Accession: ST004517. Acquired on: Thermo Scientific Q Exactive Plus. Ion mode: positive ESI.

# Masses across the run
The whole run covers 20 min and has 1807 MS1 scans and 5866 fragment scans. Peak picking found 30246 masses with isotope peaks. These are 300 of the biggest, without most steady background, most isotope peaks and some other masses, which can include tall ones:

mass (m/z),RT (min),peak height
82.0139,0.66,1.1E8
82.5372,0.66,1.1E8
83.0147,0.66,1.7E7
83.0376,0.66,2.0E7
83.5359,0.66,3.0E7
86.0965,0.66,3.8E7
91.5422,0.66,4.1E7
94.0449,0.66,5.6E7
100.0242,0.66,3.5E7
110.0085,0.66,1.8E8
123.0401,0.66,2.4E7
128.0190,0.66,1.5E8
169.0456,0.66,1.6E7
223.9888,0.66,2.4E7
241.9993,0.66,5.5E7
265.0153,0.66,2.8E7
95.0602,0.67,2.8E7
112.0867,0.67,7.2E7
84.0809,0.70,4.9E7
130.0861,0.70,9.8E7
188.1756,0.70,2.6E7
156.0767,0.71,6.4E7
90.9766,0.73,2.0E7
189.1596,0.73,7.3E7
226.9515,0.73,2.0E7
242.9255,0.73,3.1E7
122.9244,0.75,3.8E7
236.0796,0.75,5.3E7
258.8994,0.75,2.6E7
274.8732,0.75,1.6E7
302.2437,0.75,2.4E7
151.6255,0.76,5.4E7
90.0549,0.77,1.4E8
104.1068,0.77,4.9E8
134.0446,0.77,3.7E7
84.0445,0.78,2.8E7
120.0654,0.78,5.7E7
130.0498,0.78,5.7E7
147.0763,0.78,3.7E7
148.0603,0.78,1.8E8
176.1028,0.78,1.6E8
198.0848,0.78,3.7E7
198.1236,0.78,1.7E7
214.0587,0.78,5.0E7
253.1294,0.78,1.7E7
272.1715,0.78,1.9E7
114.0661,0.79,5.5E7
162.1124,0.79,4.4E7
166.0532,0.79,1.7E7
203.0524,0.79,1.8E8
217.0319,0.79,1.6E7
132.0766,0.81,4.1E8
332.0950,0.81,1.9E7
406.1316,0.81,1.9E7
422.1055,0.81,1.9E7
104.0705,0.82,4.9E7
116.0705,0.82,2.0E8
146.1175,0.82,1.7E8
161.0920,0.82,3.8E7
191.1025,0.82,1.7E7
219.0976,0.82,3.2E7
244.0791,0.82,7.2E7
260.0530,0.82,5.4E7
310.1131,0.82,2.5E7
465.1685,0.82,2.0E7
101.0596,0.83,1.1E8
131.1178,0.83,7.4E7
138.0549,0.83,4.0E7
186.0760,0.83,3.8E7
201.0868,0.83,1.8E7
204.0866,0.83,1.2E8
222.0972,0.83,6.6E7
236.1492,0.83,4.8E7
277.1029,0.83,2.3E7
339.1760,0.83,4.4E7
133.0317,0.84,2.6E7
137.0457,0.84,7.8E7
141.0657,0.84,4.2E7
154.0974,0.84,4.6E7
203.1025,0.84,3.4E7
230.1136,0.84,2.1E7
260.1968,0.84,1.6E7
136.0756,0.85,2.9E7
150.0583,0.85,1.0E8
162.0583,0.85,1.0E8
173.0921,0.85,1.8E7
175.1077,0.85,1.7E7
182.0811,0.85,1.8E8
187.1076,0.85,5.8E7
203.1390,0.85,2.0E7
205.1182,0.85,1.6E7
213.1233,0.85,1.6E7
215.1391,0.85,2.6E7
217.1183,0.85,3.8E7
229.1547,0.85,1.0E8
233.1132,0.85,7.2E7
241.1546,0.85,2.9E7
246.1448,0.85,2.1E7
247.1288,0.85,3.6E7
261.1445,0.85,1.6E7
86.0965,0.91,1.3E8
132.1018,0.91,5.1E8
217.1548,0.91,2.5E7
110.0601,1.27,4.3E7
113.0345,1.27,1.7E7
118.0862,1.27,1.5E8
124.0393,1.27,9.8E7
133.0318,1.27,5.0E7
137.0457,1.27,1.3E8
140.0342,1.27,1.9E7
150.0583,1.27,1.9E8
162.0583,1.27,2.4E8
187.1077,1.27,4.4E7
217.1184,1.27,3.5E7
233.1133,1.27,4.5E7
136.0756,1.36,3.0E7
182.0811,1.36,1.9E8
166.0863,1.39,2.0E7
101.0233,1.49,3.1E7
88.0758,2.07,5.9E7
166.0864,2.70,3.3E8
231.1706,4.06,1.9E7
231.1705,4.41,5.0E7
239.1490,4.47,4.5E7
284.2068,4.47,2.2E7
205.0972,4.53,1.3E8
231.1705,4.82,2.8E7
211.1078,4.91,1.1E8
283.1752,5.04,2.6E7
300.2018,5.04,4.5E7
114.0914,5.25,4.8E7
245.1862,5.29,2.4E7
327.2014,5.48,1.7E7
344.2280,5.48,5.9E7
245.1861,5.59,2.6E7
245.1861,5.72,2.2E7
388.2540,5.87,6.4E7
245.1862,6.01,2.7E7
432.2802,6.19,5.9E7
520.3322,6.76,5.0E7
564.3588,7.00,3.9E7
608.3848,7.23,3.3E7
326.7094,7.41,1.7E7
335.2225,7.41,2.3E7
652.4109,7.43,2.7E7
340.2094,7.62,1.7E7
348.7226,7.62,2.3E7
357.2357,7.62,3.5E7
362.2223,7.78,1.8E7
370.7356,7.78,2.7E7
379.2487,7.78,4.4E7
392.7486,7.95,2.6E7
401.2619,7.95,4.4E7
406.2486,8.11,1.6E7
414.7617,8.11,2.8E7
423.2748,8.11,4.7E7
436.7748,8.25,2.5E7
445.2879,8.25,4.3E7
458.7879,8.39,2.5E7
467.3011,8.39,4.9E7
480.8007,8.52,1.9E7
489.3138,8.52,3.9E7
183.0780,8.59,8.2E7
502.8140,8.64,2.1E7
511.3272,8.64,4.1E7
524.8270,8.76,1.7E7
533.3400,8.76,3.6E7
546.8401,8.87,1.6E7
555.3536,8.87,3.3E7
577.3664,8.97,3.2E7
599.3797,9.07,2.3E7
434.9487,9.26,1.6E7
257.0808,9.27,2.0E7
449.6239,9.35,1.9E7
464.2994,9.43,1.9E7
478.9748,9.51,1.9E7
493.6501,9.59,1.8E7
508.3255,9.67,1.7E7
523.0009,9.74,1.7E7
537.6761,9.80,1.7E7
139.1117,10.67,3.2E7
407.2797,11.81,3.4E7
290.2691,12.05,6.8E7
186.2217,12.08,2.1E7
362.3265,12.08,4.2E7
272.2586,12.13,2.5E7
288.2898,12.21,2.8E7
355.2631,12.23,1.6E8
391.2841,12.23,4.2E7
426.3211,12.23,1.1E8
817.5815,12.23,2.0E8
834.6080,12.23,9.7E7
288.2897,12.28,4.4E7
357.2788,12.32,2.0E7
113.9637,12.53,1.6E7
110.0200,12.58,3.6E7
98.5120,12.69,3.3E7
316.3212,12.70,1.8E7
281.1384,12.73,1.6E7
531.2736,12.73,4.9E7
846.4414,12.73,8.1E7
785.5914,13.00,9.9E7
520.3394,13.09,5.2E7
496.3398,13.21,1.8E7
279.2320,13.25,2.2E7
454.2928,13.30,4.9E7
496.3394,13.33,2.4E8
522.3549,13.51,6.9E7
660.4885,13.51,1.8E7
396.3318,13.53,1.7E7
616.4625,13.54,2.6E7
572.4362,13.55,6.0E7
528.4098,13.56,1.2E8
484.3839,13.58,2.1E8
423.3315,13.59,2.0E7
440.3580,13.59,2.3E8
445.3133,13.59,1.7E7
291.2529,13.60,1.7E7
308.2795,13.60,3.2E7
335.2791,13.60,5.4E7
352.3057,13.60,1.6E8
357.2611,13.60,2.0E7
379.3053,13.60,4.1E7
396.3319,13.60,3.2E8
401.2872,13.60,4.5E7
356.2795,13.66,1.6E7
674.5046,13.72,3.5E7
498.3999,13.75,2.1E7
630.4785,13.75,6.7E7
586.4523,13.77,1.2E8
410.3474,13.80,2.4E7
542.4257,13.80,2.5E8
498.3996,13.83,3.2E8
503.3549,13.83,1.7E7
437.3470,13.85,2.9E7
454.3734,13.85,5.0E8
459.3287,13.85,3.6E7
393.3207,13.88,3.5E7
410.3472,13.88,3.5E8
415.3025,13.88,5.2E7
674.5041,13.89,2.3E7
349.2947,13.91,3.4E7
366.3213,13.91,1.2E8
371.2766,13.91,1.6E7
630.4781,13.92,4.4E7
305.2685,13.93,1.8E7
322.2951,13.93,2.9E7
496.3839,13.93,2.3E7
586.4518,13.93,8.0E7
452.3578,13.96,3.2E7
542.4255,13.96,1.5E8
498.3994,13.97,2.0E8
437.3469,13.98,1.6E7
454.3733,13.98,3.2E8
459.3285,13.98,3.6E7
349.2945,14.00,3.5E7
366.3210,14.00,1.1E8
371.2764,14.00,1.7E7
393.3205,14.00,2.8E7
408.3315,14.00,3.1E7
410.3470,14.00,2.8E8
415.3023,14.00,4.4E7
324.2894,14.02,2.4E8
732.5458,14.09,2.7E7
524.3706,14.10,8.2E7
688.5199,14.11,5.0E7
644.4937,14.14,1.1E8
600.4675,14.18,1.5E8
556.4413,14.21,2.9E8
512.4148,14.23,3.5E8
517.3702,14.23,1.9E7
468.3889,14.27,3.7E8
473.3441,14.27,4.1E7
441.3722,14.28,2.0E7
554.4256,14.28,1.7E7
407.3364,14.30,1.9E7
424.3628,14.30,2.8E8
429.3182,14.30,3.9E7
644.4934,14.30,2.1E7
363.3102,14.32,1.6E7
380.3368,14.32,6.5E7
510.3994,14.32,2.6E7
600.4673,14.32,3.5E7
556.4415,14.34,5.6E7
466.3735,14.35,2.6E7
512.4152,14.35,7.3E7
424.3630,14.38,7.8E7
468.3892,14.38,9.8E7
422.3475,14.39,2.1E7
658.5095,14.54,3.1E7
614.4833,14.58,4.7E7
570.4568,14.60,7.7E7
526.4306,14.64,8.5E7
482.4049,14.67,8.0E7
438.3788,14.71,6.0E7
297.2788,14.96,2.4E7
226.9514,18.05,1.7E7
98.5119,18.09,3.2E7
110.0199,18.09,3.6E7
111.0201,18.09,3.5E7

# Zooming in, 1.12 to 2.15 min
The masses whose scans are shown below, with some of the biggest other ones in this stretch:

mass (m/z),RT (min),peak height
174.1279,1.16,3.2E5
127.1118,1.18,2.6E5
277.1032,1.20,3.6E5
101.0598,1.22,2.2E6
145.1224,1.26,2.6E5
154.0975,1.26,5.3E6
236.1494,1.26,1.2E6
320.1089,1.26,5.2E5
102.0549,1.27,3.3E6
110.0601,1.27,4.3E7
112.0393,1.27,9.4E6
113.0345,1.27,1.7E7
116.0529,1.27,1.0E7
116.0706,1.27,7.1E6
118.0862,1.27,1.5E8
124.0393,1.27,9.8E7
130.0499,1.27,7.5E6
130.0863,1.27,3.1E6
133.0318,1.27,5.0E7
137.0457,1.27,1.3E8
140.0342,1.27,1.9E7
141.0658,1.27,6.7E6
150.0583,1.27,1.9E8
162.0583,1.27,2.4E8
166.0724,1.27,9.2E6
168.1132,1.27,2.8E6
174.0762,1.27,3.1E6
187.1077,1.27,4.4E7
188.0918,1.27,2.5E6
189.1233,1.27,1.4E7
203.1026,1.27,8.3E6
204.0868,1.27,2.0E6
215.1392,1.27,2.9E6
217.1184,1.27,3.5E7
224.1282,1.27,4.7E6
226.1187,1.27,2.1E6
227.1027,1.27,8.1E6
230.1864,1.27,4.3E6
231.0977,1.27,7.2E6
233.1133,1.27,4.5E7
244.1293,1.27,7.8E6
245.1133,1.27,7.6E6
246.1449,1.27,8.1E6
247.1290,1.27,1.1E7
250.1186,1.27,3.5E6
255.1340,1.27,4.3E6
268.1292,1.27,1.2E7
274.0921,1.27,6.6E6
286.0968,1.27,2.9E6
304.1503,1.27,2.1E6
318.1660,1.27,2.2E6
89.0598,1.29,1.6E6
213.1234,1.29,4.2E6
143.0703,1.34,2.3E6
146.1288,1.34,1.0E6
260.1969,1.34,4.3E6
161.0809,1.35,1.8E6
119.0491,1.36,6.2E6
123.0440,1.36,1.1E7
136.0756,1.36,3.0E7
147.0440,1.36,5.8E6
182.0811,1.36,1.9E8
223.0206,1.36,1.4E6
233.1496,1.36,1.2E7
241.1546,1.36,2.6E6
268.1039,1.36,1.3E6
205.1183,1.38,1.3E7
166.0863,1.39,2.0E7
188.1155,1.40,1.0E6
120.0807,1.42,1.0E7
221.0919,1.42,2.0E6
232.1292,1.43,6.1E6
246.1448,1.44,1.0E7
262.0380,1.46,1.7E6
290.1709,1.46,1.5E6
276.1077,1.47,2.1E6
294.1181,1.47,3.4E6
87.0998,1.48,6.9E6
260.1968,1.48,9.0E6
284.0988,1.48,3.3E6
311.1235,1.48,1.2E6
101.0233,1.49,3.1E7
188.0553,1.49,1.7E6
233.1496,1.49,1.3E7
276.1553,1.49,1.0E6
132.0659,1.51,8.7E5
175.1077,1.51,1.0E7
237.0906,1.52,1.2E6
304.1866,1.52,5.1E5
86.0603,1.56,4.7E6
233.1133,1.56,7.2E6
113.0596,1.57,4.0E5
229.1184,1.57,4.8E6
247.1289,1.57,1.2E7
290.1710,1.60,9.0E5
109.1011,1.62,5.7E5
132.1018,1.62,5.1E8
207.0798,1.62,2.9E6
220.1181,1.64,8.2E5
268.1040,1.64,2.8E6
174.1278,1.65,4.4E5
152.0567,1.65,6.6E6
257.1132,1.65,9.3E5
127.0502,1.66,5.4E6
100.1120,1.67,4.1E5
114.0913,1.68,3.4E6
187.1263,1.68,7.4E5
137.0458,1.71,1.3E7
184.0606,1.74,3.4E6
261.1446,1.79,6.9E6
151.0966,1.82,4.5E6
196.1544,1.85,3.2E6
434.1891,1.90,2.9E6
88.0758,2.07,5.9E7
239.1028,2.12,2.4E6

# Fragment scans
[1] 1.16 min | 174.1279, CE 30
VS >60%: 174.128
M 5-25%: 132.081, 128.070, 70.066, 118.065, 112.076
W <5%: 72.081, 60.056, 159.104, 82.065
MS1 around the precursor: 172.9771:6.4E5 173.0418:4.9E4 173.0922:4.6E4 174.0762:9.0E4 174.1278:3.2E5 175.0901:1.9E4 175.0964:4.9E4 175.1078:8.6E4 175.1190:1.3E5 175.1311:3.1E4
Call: Ion formula C12H16N+; adduct and structure open. Estimated probability 0.91.
Annotated peaks: 70.066 C4H8N+; 72.081 C4H10N+; 82.065 C5H8N+ (C7H8 lost); 118.065 C8H8N+ (C4H8 lost); 132.081 C9H10N+ (C3H6 lost); 159.104 C11H13N+•; 174.128 C12H16N+ precursor
Possible structures for C12H15N [M+H]+ (probability): 0.11 2,2,4-Trimethyl-1,2-dihydroquinoline, CC1=CC(C)(C)Nc2ccccc21; 0.89 not listed

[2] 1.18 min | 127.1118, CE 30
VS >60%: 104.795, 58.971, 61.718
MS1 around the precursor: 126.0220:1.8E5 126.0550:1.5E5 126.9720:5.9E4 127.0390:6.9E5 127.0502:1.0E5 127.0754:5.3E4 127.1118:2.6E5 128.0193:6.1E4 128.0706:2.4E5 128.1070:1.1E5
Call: Tentative composition C8H15O+. A better scan would help confirm this. Some main peaks are unassigned, so the spectrum may be mixed. The spectrum may be mixed.

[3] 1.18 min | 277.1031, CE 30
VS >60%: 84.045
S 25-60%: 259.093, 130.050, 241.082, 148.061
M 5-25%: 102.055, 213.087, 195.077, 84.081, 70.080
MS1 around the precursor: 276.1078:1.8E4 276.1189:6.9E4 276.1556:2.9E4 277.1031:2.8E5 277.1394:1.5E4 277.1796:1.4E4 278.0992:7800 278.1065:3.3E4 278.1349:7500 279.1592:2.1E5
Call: C10H17N2O7+; most likely C10H16N2O7 as [M+H]+. No structure assigned. Estimated probability 0.93. Class: Carboxylic acids and derivatives.
Annotated peaks: 84.045 C4H6NO+; 84.081 C5H10N+; 102.055 C4H8NO2+; 130.050 C5H8NO3+; 148.061 C5H10NO4+; 195.077 C9H11N2O3+; 213.087 C9H13N2O4+ (CH2O2 + H2O lost); 241.082 C10H13N2O5+ (2 H2O lost); 259.093 C10H15N2O6+ (H2O lost)
Possible structures for C10H16N2O7 [M+H]+ (probability): 0.19 Glu-glu, NC(CCC(=O)O)C(=O)NC(CCC(=O)O)C(=O)O; 0.04 .gamma.-Glutamyl-L-glutamic Acid, NC(CCC(=O)NC(CCC(=O)O)C(=O)O)C(=O)O; 0.77 not listed

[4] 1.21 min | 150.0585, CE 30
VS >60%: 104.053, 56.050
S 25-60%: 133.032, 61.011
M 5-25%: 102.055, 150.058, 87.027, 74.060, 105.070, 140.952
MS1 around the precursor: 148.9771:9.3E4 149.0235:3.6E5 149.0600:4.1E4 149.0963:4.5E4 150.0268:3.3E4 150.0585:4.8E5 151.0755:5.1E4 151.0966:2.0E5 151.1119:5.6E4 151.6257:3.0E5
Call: C5H11NO2S, seen as [M+H]+. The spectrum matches Methionine, O=C(O)C(N)CCSC (MSI level 2).
Annotated peaks: 56.050 C3H6N+ (C2H6O2S lost); 61.011 C2H5S+ (C3H7NO2 lost); 74.060 C3H8NO+ (C2H4OS lost); 87.027 C4H7S+ (CH5NO2 lost); 102.055 C4H8NO2+ (CH4S lost); 104.053 C4H10NS+ (CH2O2 lost); 133.032 C5H9O2S+ (NH3 lost); 150.058 C5H12NO2S+ precursor

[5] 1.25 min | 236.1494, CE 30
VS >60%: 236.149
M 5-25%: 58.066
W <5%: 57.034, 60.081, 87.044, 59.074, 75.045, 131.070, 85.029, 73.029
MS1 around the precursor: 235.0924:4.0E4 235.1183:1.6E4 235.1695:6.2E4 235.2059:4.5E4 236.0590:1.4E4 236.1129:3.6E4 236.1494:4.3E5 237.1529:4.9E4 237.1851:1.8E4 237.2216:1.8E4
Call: [M+H]+ of C10H21NO5, probably C[N+](C)(C)C(CCOCC(O)CO)C(=O)[O-]. Estimated probability 0.75. Class: Carboxylic acids and derivatives.
Annotated peaks: 57.034 C3H5O+; 58.066 C3H8N+; 60.081 C3H10N+ protonated trimethylamine; 73.029 C3H5O2+; 75.045 C3H7O2+; 85.029 C4H5O2+; 87.044 C4H7O2+; 131.070 C6H11O3+; 236.149 C10H22NO5+ precursor
Possible structures for C10H21NO5 [M+H]+ (probability): 0.75 C[N+](C)(C)C(CCOCC(O)CO)C(=O)[O-]; 0.25 not listed

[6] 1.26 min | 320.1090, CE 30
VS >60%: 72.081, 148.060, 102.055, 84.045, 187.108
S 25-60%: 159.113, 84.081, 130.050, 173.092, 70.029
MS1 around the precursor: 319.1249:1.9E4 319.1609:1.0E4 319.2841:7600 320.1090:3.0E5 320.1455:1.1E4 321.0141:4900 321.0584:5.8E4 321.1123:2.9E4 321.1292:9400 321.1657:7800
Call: C11H18N3O8+; most likely C11H17N3O8 as [M+H]+. No structure assigned. Estimated probability 0.99.
Annotated peaks: 70.029 C3H4NO+; 72.081 C4H10N+; 84.045 C4H6NO+; 84.081 C5H10N+; 102.055 C4H8NO2+; 130.050 C5H8NO3+; 148.060 C5H10NO4+; 159.113 C7H15N2O2+; 173.092 C7H13N2O3+; 187.108 C8H15N2O3+
Possible structures for C11H17N3O8 [M+H]+ (probability): 0.34 Asp-Gly-Glu, NC(CC(=O)O)C(=O)NCC(=O)NC(CCC(=O)O)C(=O)O; 0.19 Gly-Asp-Glu, NCC(=O)NC(CC(=O)O)C(=O)NC(CCC(=O)O)C(=O)O; 0.47 not listed

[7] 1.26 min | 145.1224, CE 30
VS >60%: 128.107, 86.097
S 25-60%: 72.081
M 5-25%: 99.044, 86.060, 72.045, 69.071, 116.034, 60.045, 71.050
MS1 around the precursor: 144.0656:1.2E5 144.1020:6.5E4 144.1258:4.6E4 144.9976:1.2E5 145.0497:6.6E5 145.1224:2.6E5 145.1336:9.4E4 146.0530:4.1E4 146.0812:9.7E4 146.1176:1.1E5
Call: By mass alone: 86.097 C5H12N+, 86.060 C4H8NO+, 72.081 C4H10N+, 72.045 C3H6NO+, 71.050 C4H7O+. Commonly read as 86.097 (leucine or isoleucine immonium), though other structures fit. The spectrum may be mixed.

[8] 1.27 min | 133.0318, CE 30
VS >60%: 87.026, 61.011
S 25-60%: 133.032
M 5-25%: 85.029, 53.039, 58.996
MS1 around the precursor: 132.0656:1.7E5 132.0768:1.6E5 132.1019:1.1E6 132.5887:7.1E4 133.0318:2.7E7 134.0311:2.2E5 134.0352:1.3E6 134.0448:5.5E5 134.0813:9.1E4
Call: Comes out with scan 4, and the two masses fit one molecule, C5H11NO2S, as [M+H]+ there and [M+H-NH3]+ here. That would make the ion C5H9O2S+.
Annotated peaks: 53.039 C4H5+ (CH4O2S lost); 58.996 C2H3S+ (C3H6O2 lost); 61.011 C2H5S+ (C3H4O2 lost); 85.029 C4H5O2+ (CH4S lost); 87.026 C4H7S+ (CH2O2 lost); 133.032 C5H9O2S+ precursor

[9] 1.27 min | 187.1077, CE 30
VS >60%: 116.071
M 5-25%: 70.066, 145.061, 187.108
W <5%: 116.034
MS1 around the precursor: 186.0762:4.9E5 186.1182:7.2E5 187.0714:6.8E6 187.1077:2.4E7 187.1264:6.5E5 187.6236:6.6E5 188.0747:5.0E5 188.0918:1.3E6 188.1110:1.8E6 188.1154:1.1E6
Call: Ion formula C8H15N2O3+; adduct and structure open. Estimated probability 1.00. Class: Carboxylic acids and derivatives.
Annotated peaks: 70.066 C4H8N+; 116.034 C4H6NO3+ (C4H9N lost); 116.071 C5H10NO2+ (C3H5NO lost); 145.061 C5H9N2O3+ (C3H6 lost); 187.108 C8H15N2O3+ precursor

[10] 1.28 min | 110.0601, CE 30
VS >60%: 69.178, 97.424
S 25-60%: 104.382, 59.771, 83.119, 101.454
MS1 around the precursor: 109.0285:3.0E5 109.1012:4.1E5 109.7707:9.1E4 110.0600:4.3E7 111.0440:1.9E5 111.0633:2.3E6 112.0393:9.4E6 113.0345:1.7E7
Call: Tentative composition C6H8NO+. May be an in-source fragment. Some main peaks are unassigned, so the spectrum may be mixed.

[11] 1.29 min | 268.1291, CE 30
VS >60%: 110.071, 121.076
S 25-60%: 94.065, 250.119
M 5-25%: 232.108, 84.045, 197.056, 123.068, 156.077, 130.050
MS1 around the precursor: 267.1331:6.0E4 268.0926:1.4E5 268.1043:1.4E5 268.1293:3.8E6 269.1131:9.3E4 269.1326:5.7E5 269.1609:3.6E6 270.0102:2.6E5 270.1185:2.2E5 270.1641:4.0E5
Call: Tentatively Agaritine, NC(CCC(=O)NNc1ccc(CO)cc1)C(=O)O (C12H17N3O4, [M+H]+). Estimated probability 0.50.
Annotated peaks: 84.045 C4H6NO+; 94.065 C6H8N+; 110.071 C5H8N3+; 121.076 C7H9N2+; 123.068 C7H9NO+•; 130.050 C5H8NO3+; 156.077 C6H10N3O2+; 197.056 C8H9N2O4+ (C4H9N lost); 232.108 C12H14N3O2+ (2 H2O lost); 250.119 C12H16N3O3+ (H2O lost)
Possible structures for C12H17N3O4 [M+H]+ (probability): 0.50 Agaritine, NC(CCC(=O)NNc1ccc(CO)cc1)C(=O)O; 0.50 not listed

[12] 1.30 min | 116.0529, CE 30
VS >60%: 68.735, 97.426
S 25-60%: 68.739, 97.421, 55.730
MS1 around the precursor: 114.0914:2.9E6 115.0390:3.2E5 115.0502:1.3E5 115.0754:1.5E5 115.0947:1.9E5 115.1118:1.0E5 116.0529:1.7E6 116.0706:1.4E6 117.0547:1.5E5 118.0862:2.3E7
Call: Ion formula C5H10NS+; adduct and structure open. May be an in-source fragment. Some main peaks are unassigned, so the spectrum may be mixed.

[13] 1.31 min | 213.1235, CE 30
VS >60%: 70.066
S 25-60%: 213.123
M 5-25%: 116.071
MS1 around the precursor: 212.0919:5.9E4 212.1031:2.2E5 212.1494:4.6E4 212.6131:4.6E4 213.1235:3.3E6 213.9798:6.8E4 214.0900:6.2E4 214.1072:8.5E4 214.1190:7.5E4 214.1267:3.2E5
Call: [M+H]+ of C10H16N2O3; probably Pro-Pro, O=C(O)C1CCCN1C(=O)C1CCCN1 or a near isomer. Estimated probability 0.74. Class: Carboxylic acids and derivatives.
Annotated peaks: 70.066 C4H8N+; 116.071 C5H10NO2+ (C5H7NO lost); 213.123 C10H17N2O3+ precursor

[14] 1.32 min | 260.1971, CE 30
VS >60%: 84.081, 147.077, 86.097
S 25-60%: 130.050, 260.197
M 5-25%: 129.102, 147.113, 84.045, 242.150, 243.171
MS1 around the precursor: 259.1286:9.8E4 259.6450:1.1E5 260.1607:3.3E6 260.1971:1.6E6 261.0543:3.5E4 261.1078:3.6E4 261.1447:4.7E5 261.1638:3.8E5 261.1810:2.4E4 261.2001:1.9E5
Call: C12H26N3O3+; most likely C12H25N3O3 as [M+H]+. No structure assigned. Estimated probability 0.98. Class: Carboxylic acids and derivatives. The spectrum may be mixed.
Annotated peaks: 84.045 C4H6NO+; 84.081 C5H10N+; 86.097 C5H12N+; 129.102 C6H13N2O+; 130.050 C5H8NO3+; 147.077 C5H11N2O3+; 147.113 C6H15N2O2+; 243.171 C12H23N2O3+ (NH3 lost); 260.197 C12H26N3O3+ precursor
Possible structures for C12H25N3O3 [M+H]+ (probability): 0.09 Lysyl-Isoleucine, CCC(C)C(NC(=O)C(N)CCCCN)C(=O)O; 0.05 isoleucyl-lysine, CCC(C)C(N)C(=O)NC(CCCCN)C(=O)O; 0.05 H-Lys-Leu-OH, CC(C)CC(NC(=O)C(N)CCCCN)C(=O)O; 0.03 6-amino-2-(2-aminohexanoylamino)hexanoic acid, CCCCC(N)C(=O)NC(CCCCN)C(=O)O; 0.78 not listed

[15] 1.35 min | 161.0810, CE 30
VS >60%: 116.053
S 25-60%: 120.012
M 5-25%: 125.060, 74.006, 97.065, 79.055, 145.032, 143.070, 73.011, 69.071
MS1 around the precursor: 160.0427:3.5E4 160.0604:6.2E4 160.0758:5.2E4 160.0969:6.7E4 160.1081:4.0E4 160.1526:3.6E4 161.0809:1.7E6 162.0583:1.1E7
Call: C7H13O4+; most likely C7H12O4 as [M+H]+. No structure assigned. Some main peaks are unassigned, so the spectrum may be mixed.

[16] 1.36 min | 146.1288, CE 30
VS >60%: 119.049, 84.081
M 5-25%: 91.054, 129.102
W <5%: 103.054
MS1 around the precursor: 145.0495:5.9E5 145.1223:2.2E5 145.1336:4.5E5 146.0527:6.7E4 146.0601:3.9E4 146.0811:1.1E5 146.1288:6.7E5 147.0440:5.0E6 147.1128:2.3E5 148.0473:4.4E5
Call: Tentative composition C6H16N3O+. Some main peaks are unassigned, so the spectrum may be mixed.

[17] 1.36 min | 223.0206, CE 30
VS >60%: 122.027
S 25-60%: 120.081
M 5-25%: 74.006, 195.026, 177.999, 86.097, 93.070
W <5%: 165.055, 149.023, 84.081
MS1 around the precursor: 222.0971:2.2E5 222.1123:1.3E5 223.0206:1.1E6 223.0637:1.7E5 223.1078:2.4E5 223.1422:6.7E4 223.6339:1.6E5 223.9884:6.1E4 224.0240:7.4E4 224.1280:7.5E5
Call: C6H11N2O3S2+; most likely C6H10N2O3S2 as [M+H]+. No structure assigned. Estimated probability 0.71.
Annotated peaks: 74.006 C2H4NS+; 84.081 C5H10N+; 122.027 C3H8NO2S+; 177.999 C5H8NO2S2+ (CH3NO lost); 195.026 C5H11N2O2S2+ (CO lost)
Possible structures (probability): 0.19 3,8-diamino-1,5,6-oxadithionane-2,9-dione, NC1CSSCC(N)C(=O)OC1=O as [M+H]+; 0.18 7-amino-6-oxo-1,2,5-dithiazocane-4-carboxylic acid, NC1CSSCC(C(=O)O)NC1=O as [M+H]+; 0.08 Cystine, NC(CSSCC(N)C(=O)O)C(=O)O as [M+H-H2O]+; 0.55 not listed

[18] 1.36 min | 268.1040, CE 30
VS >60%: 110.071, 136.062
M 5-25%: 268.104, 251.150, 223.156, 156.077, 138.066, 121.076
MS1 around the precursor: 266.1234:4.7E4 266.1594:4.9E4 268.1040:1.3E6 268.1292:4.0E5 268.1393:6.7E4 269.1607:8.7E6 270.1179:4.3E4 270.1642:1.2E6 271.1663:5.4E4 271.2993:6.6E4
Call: Ion formula C10H14N5O4+; adduct and structure open. A better scan would help confirm this. Estimated probability 0.98.
Annotated peaks: 110.071 C5H8N3+; 121.076 C7H9N2+; 136.062 C5H6N5+; 156.077 C6H10N3O2+; 268.104 C10H14N5O4+ precursor
Possible structures for C10H13N5O4 [M+H]+ (probability): 0.28 Adenosine, Nc1ncnc2c1ncn2C1OC(CO)C(O)C1O; 0.03 2-(hydroxymethyl)-5-(2-imino-1H-purin-9-yl)oxolane-3,4-diol, N=c1nc2c(c[nH]1)ncn2C1OC(CO)C(O)C1O; 0.69 not listed

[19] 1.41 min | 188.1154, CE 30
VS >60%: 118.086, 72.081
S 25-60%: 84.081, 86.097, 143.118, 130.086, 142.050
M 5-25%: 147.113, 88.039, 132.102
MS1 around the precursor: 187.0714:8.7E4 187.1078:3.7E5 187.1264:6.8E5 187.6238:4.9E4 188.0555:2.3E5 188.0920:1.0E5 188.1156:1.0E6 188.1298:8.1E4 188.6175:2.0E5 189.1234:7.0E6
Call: By mass alone: 147.113 C6H15N2O2+, 143.118 C7H15N2O+, 132.102 C6H14NO2+, 130.086 C6H12NO2+, 118.086 C5H12NO2+, 86.097 C5H12N+, 84.081 C5H10N+, 72.081 C4H10N+. Commonly read as 86.097 (leucine or isoleucine immonium), 84.081 (lysine or pipecolate immonium), though other structures fit.

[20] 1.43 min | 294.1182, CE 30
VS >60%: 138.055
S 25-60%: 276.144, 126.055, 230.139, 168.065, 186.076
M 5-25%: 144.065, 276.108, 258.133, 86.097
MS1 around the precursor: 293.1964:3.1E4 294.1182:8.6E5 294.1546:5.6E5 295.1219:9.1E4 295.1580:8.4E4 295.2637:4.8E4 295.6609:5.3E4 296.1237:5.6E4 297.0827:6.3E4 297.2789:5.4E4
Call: Tentatively N-Acetylmuramic Acid, CC(=O)NC1C(O)OC(CO)C(O)C1OC(C)C(=O)O (C11H19NO8, [M+H]+). Estimated probability 0.61. Class: Organooxygen compounds.
Annotated peaks: 86.097 C5H12N+; 126.055 C6H8NO2+; 138.055 C7H8NO2+; 144.065 C6H10NO3+; 168.065 C8H10NO3+; 186.076 C8H12NO4+; 276.108 C11H18NO7+ (H2O lost)
Possible structures for C11H19NO8 [M+H]+ (probability): 0.68 N-Acetylmuramic Acid, CC(=O)NC1C(O)OC(CO)C(O)C1OC(C)C(=O)O; 0.32 not listed

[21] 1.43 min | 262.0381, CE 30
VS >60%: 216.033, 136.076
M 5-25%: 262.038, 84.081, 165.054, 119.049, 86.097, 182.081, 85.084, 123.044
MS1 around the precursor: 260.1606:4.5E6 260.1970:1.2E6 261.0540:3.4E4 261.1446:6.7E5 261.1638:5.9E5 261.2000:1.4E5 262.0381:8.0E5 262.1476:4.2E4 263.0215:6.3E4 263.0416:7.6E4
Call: [M+H]+ of C9H11NO6S, probably tyrosine O-sulfate, NC(Cc1ccc(OS(=O)(=O)O)cc1)C(=O)O. Estimated probability 0.75.
Annotated peaks: 84.081 C5H10N+; 119.049 C8H7O+; 123.044 C7H7O2+; 136.076 C8H10NO+ tyrosine immonium; 165.054 C9H9O3+ (H3NO3S lost); 182.081 C9H12NO3+ (piece *Oc1ccc(CC(N)C(=O)O)cc1); 216.033 C8H10NO4S+ (CH2O2 lost); 262.038 C9H12NO6S+ precursor
Possible structures for C9H11NO6S [M+H]+ (probability): 0.75 tyrosine O-sulfate, NC(Cc1ccc(OS(=O)(=O)O)cc1)C(=O)O; 0.25 not listed

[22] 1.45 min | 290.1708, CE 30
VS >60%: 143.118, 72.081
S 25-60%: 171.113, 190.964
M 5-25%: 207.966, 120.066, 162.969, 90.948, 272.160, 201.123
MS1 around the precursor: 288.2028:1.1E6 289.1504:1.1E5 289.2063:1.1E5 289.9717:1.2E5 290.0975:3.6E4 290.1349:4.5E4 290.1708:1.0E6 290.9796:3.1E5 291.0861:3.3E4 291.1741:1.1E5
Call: [M+H]+ of C12H23N3O5; a weak lead is Val-Ala-Thr, CC(NC(=O)C(N)C(C)C)C(=O)NC(C(=O)O)C(C)O or something close to it. Estimated probability 0.54.
Annotated peaks: 72.081 C4H10N+; 120.066 C4H10NO3+; 143.118 C7H15N2O+; 171.113 C8H15N2O2+; 201.123 C9H17N2O3+ (C3H7NO2 lost); 272.160 C12H22N3O4+ (H2O lost)

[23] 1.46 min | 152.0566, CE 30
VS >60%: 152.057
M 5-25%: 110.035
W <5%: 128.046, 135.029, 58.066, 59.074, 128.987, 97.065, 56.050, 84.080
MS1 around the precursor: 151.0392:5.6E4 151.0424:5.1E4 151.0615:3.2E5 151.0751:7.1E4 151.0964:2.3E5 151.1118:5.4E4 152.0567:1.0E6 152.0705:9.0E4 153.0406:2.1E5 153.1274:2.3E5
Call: Ion formula C5H6N5O+; adduct and structure open.

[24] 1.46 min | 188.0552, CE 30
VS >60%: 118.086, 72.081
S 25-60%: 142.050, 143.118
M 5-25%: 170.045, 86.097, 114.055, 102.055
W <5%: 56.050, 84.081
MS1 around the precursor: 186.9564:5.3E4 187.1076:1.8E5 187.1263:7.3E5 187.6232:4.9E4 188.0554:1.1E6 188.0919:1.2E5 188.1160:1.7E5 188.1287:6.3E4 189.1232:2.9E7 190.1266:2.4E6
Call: Tentative composition C7H10NO5+. Estimated probability 0.53.
Annotated peaks: 56.050 C3H6N+; 72.081 C4H10N+; 102.055 C4H8NO2+ (C3H2O3 lost); 114.055 C5H8NO2+ (C2H2O3 lost); 142.050 C6H8NO3+ (CH2O2 lost); 170.045 C7H8NO4+ (H2O lost)

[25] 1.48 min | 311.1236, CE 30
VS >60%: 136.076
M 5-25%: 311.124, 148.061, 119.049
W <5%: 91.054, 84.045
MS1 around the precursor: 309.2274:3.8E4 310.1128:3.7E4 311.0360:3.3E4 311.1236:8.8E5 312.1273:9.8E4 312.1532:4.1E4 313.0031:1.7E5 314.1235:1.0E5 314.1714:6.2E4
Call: [M+H]+ of C14H18N2O6; probably tyrosylglutamic acid, NC(Cc1ccc(O)cc1)C(=O)NC(CCC(=O)O)C(=O)O or a near isomer. Estimated probability 0.76. Class: Carboxylic acids and derivatives.
Annotated peaks: 84.045 C4H6NO+; 91.054 C7H7+; 119.049 C8H7O+; 136.076 C8H10NO+; 148.061 C5H10NO4+; 311.124 C14H19N2O6+ precursor

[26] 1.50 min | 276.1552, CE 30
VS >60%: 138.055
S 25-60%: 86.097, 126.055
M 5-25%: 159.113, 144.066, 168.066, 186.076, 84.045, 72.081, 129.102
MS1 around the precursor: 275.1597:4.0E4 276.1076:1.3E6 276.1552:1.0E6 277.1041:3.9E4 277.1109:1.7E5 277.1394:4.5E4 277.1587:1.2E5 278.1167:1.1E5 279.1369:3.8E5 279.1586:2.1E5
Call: C11H22N3O5+; most likely C11H21N3O5 as [M+H]+. No structure assigned. A better scan would help confirm this. Estimated probability 0.91. The spectrum may be mixed.
Annotated peaks: 72.081 C4H10N+; 84.045 C4H6NO+; 86.097 C5H12N+; 126.055 C6H8NO2+; 129.102 C6H13N2O+; 138.055 C7H8NO2+; 144.066 C6H10NO3+; 159.113 C7H15N2O2+; 168.066 C8H10NO3+; 186.076 C8H12NO4+ (C3H10N2O lost)

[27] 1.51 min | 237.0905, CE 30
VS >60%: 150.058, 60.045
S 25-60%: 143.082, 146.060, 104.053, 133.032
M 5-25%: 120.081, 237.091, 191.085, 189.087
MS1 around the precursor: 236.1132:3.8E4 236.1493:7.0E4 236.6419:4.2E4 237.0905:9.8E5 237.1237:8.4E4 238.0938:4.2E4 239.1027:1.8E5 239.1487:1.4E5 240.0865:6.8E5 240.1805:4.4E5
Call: [M+H]+ of C8H16N2O4S; a weak lead is Serylmethionine, CSCCC(NC(=O)C(N)CO)C(=O)O or something close to it. Estimated probability 0.54. Class: Carboxylic acids and derivatives.
Annotated peaks: 60.045 C2H6NO+; 104.053 C4H10NS+; 120.081 C8H10N+; 133.032 C5H9O2S+; 143.082 C6H11N2O2+ (C2H6O2S lost); 150.058 C5H12NO2S+ (C3H5NO2 lost); 189.087 C7H13N2O4+ (CH4S lost); 191.085 C7H15N2O2S+ (CH2O2 lost); 237.091 C8H17N2O4S+ precursor

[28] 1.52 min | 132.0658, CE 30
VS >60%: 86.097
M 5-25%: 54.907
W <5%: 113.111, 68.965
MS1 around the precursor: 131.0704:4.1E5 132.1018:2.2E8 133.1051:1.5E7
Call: Tentative composition C5H10NO3+. Some main peaks are unassigned, so the spectrum may be mixed. The spectrum may be mixed.

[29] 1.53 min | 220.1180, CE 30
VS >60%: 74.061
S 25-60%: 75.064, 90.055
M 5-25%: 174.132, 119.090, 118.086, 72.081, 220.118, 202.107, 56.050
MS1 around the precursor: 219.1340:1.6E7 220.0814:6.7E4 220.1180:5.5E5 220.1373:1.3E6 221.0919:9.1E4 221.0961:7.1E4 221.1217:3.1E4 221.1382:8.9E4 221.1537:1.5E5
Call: Tentatively pantothenic acid, CC(C)(CO)C(O)C(=O)NCCC(=O)O (C9H17NO5, [M+H]+). Estimated probability 0.52. The spectrum may be mixed.
Annotated peaks: 56.050 C3H6N+; 72.081 C4H10N+; 74.061 C3H8NO+; 90.055 C3H8NO2+; 118.086 C5H12NO2+; 202.107 C9H16NO4+ (H2O lost); 220.118 C9H18NO5+ precursor
Possible structures for C9H17NO5 [M+H]+ (probability): 0.52 pantothenic acid, CC(C)(CO)C(O)C(=O)NCCC(=O)O; 0.04 3-[(2,4-dihydroxy-4-methylpentanoyl)amino]propanoic acid, CC(C)(O)CC(O)C(=O)NCCC(=O)O; 0.03 4-(3-aminopropanoyloxy)-2-hydroxy-3,3-dimethylbutanoic acid, CC(C)(COC(=O)CCN)C(O)C(=O)O; 0.41 not listed

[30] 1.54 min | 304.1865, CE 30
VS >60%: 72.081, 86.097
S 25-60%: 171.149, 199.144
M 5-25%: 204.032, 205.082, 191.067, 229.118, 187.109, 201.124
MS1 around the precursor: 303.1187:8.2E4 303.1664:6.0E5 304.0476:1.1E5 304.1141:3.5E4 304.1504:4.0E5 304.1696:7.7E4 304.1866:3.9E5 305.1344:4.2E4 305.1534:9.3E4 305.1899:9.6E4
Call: [M+H]+ of C13H25N3O5; a weak lead is Val-Val-Ser, CC(C)C(N)C(=O)NC(C(=O)NC(CO)C(=O)O)C(C)C or something close to it. Estimated probability 0.63. Class: Polypeptides. The spectrum may be mixed.
Annotated peaks: 72.081 C4H10N+; 86.097 C5H12N+; 171.149 C9H19N2O+; 187.109 C8H15N2O3+; 191.067 C6H11N2O5+; 199.144 C10H19N2O2+; 201.124 C9H17N2O3+; 205.082 C7H13N2O5+ (C6H13N lost); 229.118 C10H17N2O4+ (C3H9NO lost)

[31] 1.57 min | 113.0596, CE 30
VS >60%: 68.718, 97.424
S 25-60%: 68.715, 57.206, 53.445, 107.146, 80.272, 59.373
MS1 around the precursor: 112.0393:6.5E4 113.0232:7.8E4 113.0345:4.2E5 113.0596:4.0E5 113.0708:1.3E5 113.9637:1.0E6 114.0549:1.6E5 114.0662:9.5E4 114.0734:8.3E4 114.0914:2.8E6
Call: Tentative composition C6H9O2+. A better scan would help confirm this. Some main peaks are unassigned, so the spectrum may be mixed. The spectrum may be mixed.

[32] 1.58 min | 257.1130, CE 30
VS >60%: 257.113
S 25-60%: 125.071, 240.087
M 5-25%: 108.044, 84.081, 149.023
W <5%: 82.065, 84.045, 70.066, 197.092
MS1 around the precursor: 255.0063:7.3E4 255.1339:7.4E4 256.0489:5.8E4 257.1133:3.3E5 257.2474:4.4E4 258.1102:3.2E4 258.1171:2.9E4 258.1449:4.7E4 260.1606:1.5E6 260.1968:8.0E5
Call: Tentatively 1-(beta-Ribofuranosyl)-1,4-dihydronicotinamide, NC(=O)C1=CN(C2OC(CO)C(O)C2O)C=CC1 (C11H16N2O5, [M+H]+). Estimated probability 0.57.
Annotated peaks: 70.066 C4H8N+; 82.065 C5H8N+; 84.045 C4H6NO+; 84.081 C5H10N+; 108.044 C6H6NO+; 125.071 C6H9N2O+; 149.023 C8H5O3+; 197.092 C9H13N2O3+ (C2H4O2 lost); 240.087 C11H14NO5+ (NH3 lost); 257.113 C11H17N2O5+ precursor
Possible structures for C11H16N2O5 [M+H]+ (probability): 0.57 1-(beta-Ribofuranosyl)-1,4-dihydronicotinamide, NC(=O)C1=CN(C2OC(CO)C(O)C2O)C=CC1; 0.03 NC(=O)C1=CN(C2(O)COC(CO)C2O)C=CC1; 0.40 not listed

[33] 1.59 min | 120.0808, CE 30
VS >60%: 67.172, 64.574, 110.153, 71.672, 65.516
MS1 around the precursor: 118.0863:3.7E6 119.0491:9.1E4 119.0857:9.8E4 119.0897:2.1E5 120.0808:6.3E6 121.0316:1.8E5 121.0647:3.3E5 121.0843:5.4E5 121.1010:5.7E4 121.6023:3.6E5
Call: Ion formula C8H10N+; adduct and structure open. May be an in-source fragment. Some main peaks are unassigned, so the spectrum may be mixed.

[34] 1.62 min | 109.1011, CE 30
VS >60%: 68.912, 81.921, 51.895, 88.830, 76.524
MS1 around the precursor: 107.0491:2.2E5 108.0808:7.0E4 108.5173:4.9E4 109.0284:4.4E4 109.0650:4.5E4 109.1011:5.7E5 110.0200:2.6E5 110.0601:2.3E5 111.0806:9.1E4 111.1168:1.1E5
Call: Tentative composition C8H13+. May be an in-source fragment. Some main peaks are unassigned, so the spectrum may be mixed.

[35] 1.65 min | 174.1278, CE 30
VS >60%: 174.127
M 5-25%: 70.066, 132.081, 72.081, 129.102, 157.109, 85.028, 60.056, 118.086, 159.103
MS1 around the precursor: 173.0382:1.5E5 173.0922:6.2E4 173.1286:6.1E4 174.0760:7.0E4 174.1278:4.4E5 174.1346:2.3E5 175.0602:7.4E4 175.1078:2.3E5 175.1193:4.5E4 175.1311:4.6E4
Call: Ion formula C12H16N+; adduct and structure open.

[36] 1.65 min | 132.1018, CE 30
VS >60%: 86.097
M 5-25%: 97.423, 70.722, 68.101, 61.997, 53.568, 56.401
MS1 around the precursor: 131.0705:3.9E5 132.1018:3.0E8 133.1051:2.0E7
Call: Ion formula C6H14NO2+; adduct and structure open. Estimated probability 1.00. Class: Carboxylic acids and derivatives. May be an in-source fragment.
Annotated peaks: 86.097 C5H12N+ (CH2O2 lost)

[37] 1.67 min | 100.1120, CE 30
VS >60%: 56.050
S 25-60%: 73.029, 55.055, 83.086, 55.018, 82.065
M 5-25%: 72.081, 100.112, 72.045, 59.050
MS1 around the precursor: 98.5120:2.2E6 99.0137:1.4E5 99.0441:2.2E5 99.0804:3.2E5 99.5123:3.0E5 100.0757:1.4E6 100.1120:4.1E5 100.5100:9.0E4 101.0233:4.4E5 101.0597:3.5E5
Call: Tentatively Cyclohexylamine, NC1CCCCC1 (C6H13N, [M+H]+). Estimated probability 0.57. Class: Organonitrogen compounds. A better scan would help confirm this. The spectrum may be mixed.
Annotated peaks: 55.055 C4H7+ (C2H7N lost); 56.050 C3H6N+ (C3H8 lost); 72.081 C4H10N+ (C2H4 lost); 83.086 C6H11+ (NH3 lost); 100.112 C6H14N+ precursor
Possible structures for C6H13N [M+H]+ (probability): 0.57 Cyclohexylamine, NC1CCCCC1; 0.43 not listed

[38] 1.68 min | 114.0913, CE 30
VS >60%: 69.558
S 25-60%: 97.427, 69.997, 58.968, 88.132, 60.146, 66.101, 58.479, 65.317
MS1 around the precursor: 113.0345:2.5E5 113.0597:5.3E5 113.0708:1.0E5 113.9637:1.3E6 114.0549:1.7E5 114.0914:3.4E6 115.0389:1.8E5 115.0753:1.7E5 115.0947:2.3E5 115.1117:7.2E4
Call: Ion formula C6H12NO+; adduct and structure open. This ion alone may not settle the call. Some main peaks are unassigned, so the spectrum may be mixed.

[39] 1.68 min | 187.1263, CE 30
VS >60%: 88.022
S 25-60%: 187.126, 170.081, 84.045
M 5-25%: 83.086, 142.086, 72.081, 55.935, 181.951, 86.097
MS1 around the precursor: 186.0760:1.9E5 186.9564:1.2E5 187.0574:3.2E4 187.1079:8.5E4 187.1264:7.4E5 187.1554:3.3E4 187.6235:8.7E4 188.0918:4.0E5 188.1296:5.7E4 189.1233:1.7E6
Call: Tentatively 3-cyclohexyl-1,1-dimethylthiourea, CN(C)C(=S)NC1CCCCC1 (C9H18N2S, [M+H]+). A better scan would help confirm this. Estimated probability 0.53.
Annotated peaks: 72.081 C4H10N+; 83.086 C6H11+; 86.097 C5H12N+; 88.022 C3H6NS+ (C6H13N lost); 187.126 C9H19N2S+ precursor
Possible structures for C9H18N2S [M+H]+ (probability): 0.53 3-cyclohexyl-1,1-dimethylthiourea, CN(C)C(=S)NC1CCCCC1; 0.47 not listed

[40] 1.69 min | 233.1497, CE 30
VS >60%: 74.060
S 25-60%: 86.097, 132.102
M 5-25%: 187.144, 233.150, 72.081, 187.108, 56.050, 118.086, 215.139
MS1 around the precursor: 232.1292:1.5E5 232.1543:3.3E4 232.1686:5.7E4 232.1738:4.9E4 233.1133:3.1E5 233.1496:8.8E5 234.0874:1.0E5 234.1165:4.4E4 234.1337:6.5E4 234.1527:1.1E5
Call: C10H21N2O4+; most likely C10H20N2O4 as [M+H]+. No structure assigned. Estimated probability 0.95. Class: Carboxylic acids and derivatives.
Annotated peaks: 56.050 C3H6N+; 72.081 C4H10N+; 74.060 C3H8NO+; 86.097 C5H12N+; 118.086 C5H12NO2+; 132.102 C6H14NO2+; 187.108 C8H15N2O3+ (C2H6O lost); 187.144 C9H19N2O2+ (CH2O2 lost); 215.139 C10H19N2O3+ (H2O lost); 233.150 C10H21N2O4+ precursor

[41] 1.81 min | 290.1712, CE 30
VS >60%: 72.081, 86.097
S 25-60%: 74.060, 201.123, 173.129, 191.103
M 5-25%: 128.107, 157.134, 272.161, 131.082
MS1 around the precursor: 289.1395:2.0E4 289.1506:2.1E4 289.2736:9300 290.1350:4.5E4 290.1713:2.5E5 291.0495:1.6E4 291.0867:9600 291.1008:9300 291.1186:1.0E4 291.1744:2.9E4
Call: [M+H]+ of C12H23N3O5; a weak lead is Val-Thr-Ala, CC(NC(=O)C(NC(=O)C(N)C(C)C)C(C)O)C(=O)O or something close to it. Estimated probability 0.50.
Annotated peaks: 72.081 C4H10N+; 74.060 C3H8NO+; 86.097 C5H12N+; 128.107 C7H14NO+; 131.082 C5H11N2O2+; 157.134 C8H17N2O+; 173.129 C8H17N2O2+; 191.103 C7H15N2O4+ (C5H9NO lost); 201.123 C9H17N2O3+ (C3H7NO2 lost); 272.161 C12H22N3O4+ (H2O lost)
Possible structures for C12H23N3O5 [M+H]+ (probability): 0.41 Val-Thr-Ala, CC(NC(=O)C(NC(=O)C(N)C(C)C)C(C)O)C(=O)O; 0.59 not listed

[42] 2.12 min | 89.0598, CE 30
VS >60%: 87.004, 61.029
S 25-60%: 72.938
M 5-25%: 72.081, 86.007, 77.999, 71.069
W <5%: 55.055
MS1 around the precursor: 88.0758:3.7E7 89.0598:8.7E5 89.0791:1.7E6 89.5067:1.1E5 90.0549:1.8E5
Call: Ion formula C4H9O2+; adduct and structure open. A better scan would help confirm this. The spectrum may be mixed.

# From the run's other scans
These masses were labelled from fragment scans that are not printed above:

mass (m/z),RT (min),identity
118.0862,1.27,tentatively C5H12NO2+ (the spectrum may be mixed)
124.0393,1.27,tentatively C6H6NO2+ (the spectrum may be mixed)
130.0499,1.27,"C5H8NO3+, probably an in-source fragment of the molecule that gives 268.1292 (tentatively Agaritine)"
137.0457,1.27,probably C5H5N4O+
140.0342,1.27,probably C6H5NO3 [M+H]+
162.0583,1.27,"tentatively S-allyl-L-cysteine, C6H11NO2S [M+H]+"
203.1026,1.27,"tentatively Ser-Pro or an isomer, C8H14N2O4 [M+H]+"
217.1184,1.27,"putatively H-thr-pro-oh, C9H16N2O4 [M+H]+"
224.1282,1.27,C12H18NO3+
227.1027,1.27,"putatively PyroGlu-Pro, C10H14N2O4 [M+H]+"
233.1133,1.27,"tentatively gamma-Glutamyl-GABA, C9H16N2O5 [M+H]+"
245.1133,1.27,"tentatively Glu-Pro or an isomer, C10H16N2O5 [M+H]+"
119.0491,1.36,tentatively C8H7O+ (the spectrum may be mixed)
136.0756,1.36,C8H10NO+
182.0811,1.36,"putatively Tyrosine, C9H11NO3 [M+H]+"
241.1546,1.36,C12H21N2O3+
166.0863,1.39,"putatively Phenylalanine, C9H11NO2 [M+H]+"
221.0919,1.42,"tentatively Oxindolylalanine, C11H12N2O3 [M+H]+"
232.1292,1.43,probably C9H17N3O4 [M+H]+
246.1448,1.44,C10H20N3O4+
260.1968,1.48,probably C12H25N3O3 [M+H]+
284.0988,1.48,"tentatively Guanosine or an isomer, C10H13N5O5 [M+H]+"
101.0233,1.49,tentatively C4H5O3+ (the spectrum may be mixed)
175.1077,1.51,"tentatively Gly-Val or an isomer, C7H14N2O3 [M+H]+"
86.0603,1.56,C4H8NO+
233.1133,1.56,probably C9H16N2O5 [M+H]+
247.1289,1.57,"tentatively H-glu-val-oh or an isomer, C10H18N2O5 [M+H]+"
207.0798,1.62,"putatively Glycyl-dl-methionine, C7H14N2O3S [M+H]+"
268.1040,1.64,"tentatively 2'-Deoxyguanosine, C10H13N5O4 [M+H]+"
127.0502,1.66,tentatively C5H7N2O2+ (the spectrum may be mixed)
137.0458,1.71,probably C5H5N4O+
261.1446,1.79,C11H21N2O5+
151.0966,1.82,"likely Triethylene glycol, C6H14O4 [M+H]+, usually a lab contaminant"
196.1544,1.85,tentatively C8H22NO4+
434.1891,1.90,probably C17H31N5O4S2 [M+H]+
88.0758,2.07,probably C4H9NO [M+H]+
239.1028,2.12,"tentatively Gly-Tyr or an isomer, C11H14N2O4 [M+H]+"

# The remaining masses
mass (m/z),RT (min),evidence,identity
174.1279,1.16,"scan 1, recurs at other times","C12H16N+ (perhaps background, or a peak's tail)"
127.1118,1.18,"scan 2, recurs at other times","tentatively C8H15O+ (the spectrum may be mixed) (perhaps background, or a peak's tail)"
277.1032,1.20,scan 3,probably C10H16N2O7 [M+H]+
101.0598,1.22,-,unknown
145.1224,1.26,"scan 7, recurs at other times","unknown (perhaps background, or a peak's tail)"
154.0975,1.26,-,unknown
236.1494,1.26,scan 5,"likely C[N+](C)(C)C(CCOCC(O)CO)C(=O)[O-], C10H21NO5 [M+H]+"
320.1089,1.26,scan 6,probably C11H17N3O8 [M+H]+
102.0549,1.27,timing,probably an in-source fragment of the molecule that gives 150.0583 (putatively Methionine)
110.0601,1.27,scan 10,tentatively C6H8NO+ (the spectrum may be mixed)
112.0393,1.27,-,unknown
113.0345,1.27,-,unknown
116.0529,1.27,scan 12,probably C5H10NS+ (the spectrum may be mixed)
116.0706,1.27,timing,probably an in-source fragment of the molecule that gives 213.1234 (likely Pro-Pro or an isomer)
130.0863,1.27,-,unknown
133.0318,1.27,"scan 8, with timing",probably [M+H-NH3]+ of the molecule that gives 150.0583 (putatively Methionine)
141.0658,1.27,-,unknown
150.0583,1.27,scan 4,"putatively Methionine, C5H11NO2S [M+H]+"
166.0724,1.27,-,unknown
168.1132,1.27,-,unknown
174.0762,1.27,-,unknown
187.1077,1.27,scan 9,C8H15N2O3+
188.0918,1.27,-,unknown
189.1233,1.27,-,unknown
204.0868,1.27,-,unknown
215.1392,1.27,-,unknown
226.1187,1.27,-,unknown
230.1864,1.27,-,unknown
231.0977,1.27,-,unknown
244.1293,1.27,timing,probably [M+NH4]+ of the molecule that gives 227.1027 (putatively PyroGlu-Pro)
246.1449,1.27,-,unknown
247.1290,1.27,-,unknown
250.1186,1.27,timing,probably [M+H-H2O]+ of the molecule that gives 268.1292 (tentatively Agaritine)
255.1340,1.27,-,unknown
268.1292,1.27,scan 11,"tentatively Agaritine, C12H17N3O4 [M+H]+"
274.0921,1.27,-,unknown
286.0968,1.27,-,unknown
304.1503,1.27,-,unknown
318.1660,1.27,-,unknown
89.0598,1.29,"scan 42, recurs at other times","probably C4H9O2+ (the spectrum may be mixed) (perhaps background, or a peak's tail)"
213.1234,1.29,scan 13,"likely Pro-Pro or an isomer, C10H16N2O3 [M+H]+"
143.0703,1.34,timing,probably [M+H-H2O]+ of the molecule that gives 161.0809 (C7H12O4)
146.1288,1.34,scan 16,tentatively C6H16N3O+ (the spectrum may be mixed)
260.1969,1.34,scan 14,probably C12H25N3O3 [M+H]+ (the spectrum may be mixed)
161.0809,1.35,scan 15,probably C7H12O4 [M+H]+ (the spectrum may be mixed)
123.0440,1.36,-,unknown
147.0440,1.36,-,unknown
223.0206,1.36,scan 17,probably C6H10N2O3S2 [M+H]+
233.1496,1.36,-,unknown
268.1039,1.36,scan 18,probably C10H14N5O4+
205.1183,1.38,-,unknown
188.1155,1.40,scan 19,unknown
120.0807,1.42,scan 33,probably C8H10N+ (the spectrum may be mixed)
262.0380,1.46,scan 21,"likely tyrosine O-sulfate, C9H11NO6S [M+H]+"
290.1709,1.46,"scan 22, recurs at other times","tentatively Val-Ala-Thr or an isomer, C12H23N3O5 [M+H]+ (perhaps background, or a peak's tail)"
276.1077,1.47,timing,probably [M+H-H2O]+ of the molecule that gives 294.1181 (tentatively N-Acetylmuramic Acid)
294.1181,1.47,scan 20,"tentatively N-Acetylmuramic Acid, C11H19NO8 [M+H]+"
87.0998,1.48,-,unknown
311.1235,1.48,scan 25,"likely tyrosylglutamic acid or an isomer, C14H18N2O6 [M+H]+"
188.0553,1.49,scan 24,tentatively C7H10NO5+
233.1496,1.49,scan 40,probably C10H20N2O4 [M+H]+
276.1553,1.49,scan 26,probably C11H21N3O5 [M+H]+ (the spectrum may be mixed)
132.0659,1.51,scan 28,tentatively C5H10NO3+ (the spectrum may be mixed)
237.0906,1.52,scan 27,"tentatively Serylmethionine or an isomer, C8H16N2O4S [M+H]+"
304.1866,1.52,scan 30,"tentatively Val-Val-Ser or an isomer, C13H25N3O5 [M+H]+ (the spectrum may be mixed)"
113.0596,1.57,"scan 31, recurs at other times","tentatively C6H9O2+ (the spectrum may be mixed) (perhaps background, or a peak's tail)"
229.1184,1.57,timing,probably [M+H-H2O]+ of the molecule that gives 247.1289 (tentatively H-glu-val-oh or an isomer)
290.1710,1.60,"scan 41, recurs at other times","tentatively Val-Thr-Ala or an isomer, C12H23N3O5 [M+H]+ (perhaps background, or a peak's tail)"
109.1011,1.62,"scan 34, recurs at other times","tentatively C8H13+ (the spectrum may be mixed) (perhaps background, or a peak's tail)"
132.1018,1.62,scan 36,C6H14NO2+
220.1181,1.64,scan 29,"tentatively pantothenic acid, C9H17NO5 [M+H]+ (the spectrum may be mixed)"
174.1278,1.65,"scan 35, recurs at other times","probably C12H16N+ (perhaps background, or a peak's tail)"
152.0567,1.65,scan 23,probably C5H6N5O+
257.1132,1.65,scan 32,"tentatively 1-(beta-Ribofuranosyl)-1,4-dihydronicotinamide, C11H16N2O5 [M+H]+"
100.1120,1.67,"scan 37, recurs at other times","tentatively Cyclohexylamine, C6H13N [M+H]+ (the spectrum may be mixed), usually a lab contaminant (perhaps background, or a peak's tail)"
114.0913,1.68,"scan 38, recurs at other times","probably C6H12NO+ (the spectrum may be mixed) (perhaps background, or a peak's tail)"
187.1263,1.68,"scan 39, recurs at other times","tentatively 3-cyclohexyl-1,1-dimethylthiourea, C9H18N2S [M+H]+ (perhaps background, or a peak's tail)"
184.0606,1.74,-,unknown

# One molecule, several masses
- At 1.27 min, 3 masses probably come from one molecule, putatively Methionine (C5H11NO2S): 150.0583 [M+H]+, 133.0318 [M+H-NH3]+ and 102.0549 fragment.
- At 1.27 min, 2 masses probably come from one molecule, putatively PyroGlu-Pro (C10H14N2O4): 227.1027 [M+H]+ and 244.1293 [M+NH4]+.
- At 1.27 min, 3 masses probably come from one molecule, tentatively Agaritine (C12H17N3O4): 268.1292 [M+H]+, 250.1186 [M+H-H2O]+ and 130.0499 fragment.
- At 1.29 min, 2 masses probably come from one molecule, likely Pro-Pro or an isomer (C10H16N2O3): 213.1234 [M+H]+ and 116.0706 fragment.
- At 1.35 min, 2 masses probably come from one molecule, C7H12O4: 161.0809 [M+H]+ and 143.0703 [M+H-H2O]+.
- At 1.47 min, 2 masses probably come from one molecule, tentatively N-Acetylmuramic Acid (C11H19NO8): 294.1181 [M+H]+ and 276.1077 [M+H-H2O]+.
- At 1.57 min, 2 masses probably come from one molecule, tentatively H-glu-val-oh or an isomer (C10H18N2O5): 247.1289 [M+H]+ and 229.1184 [M+H-H2O]+.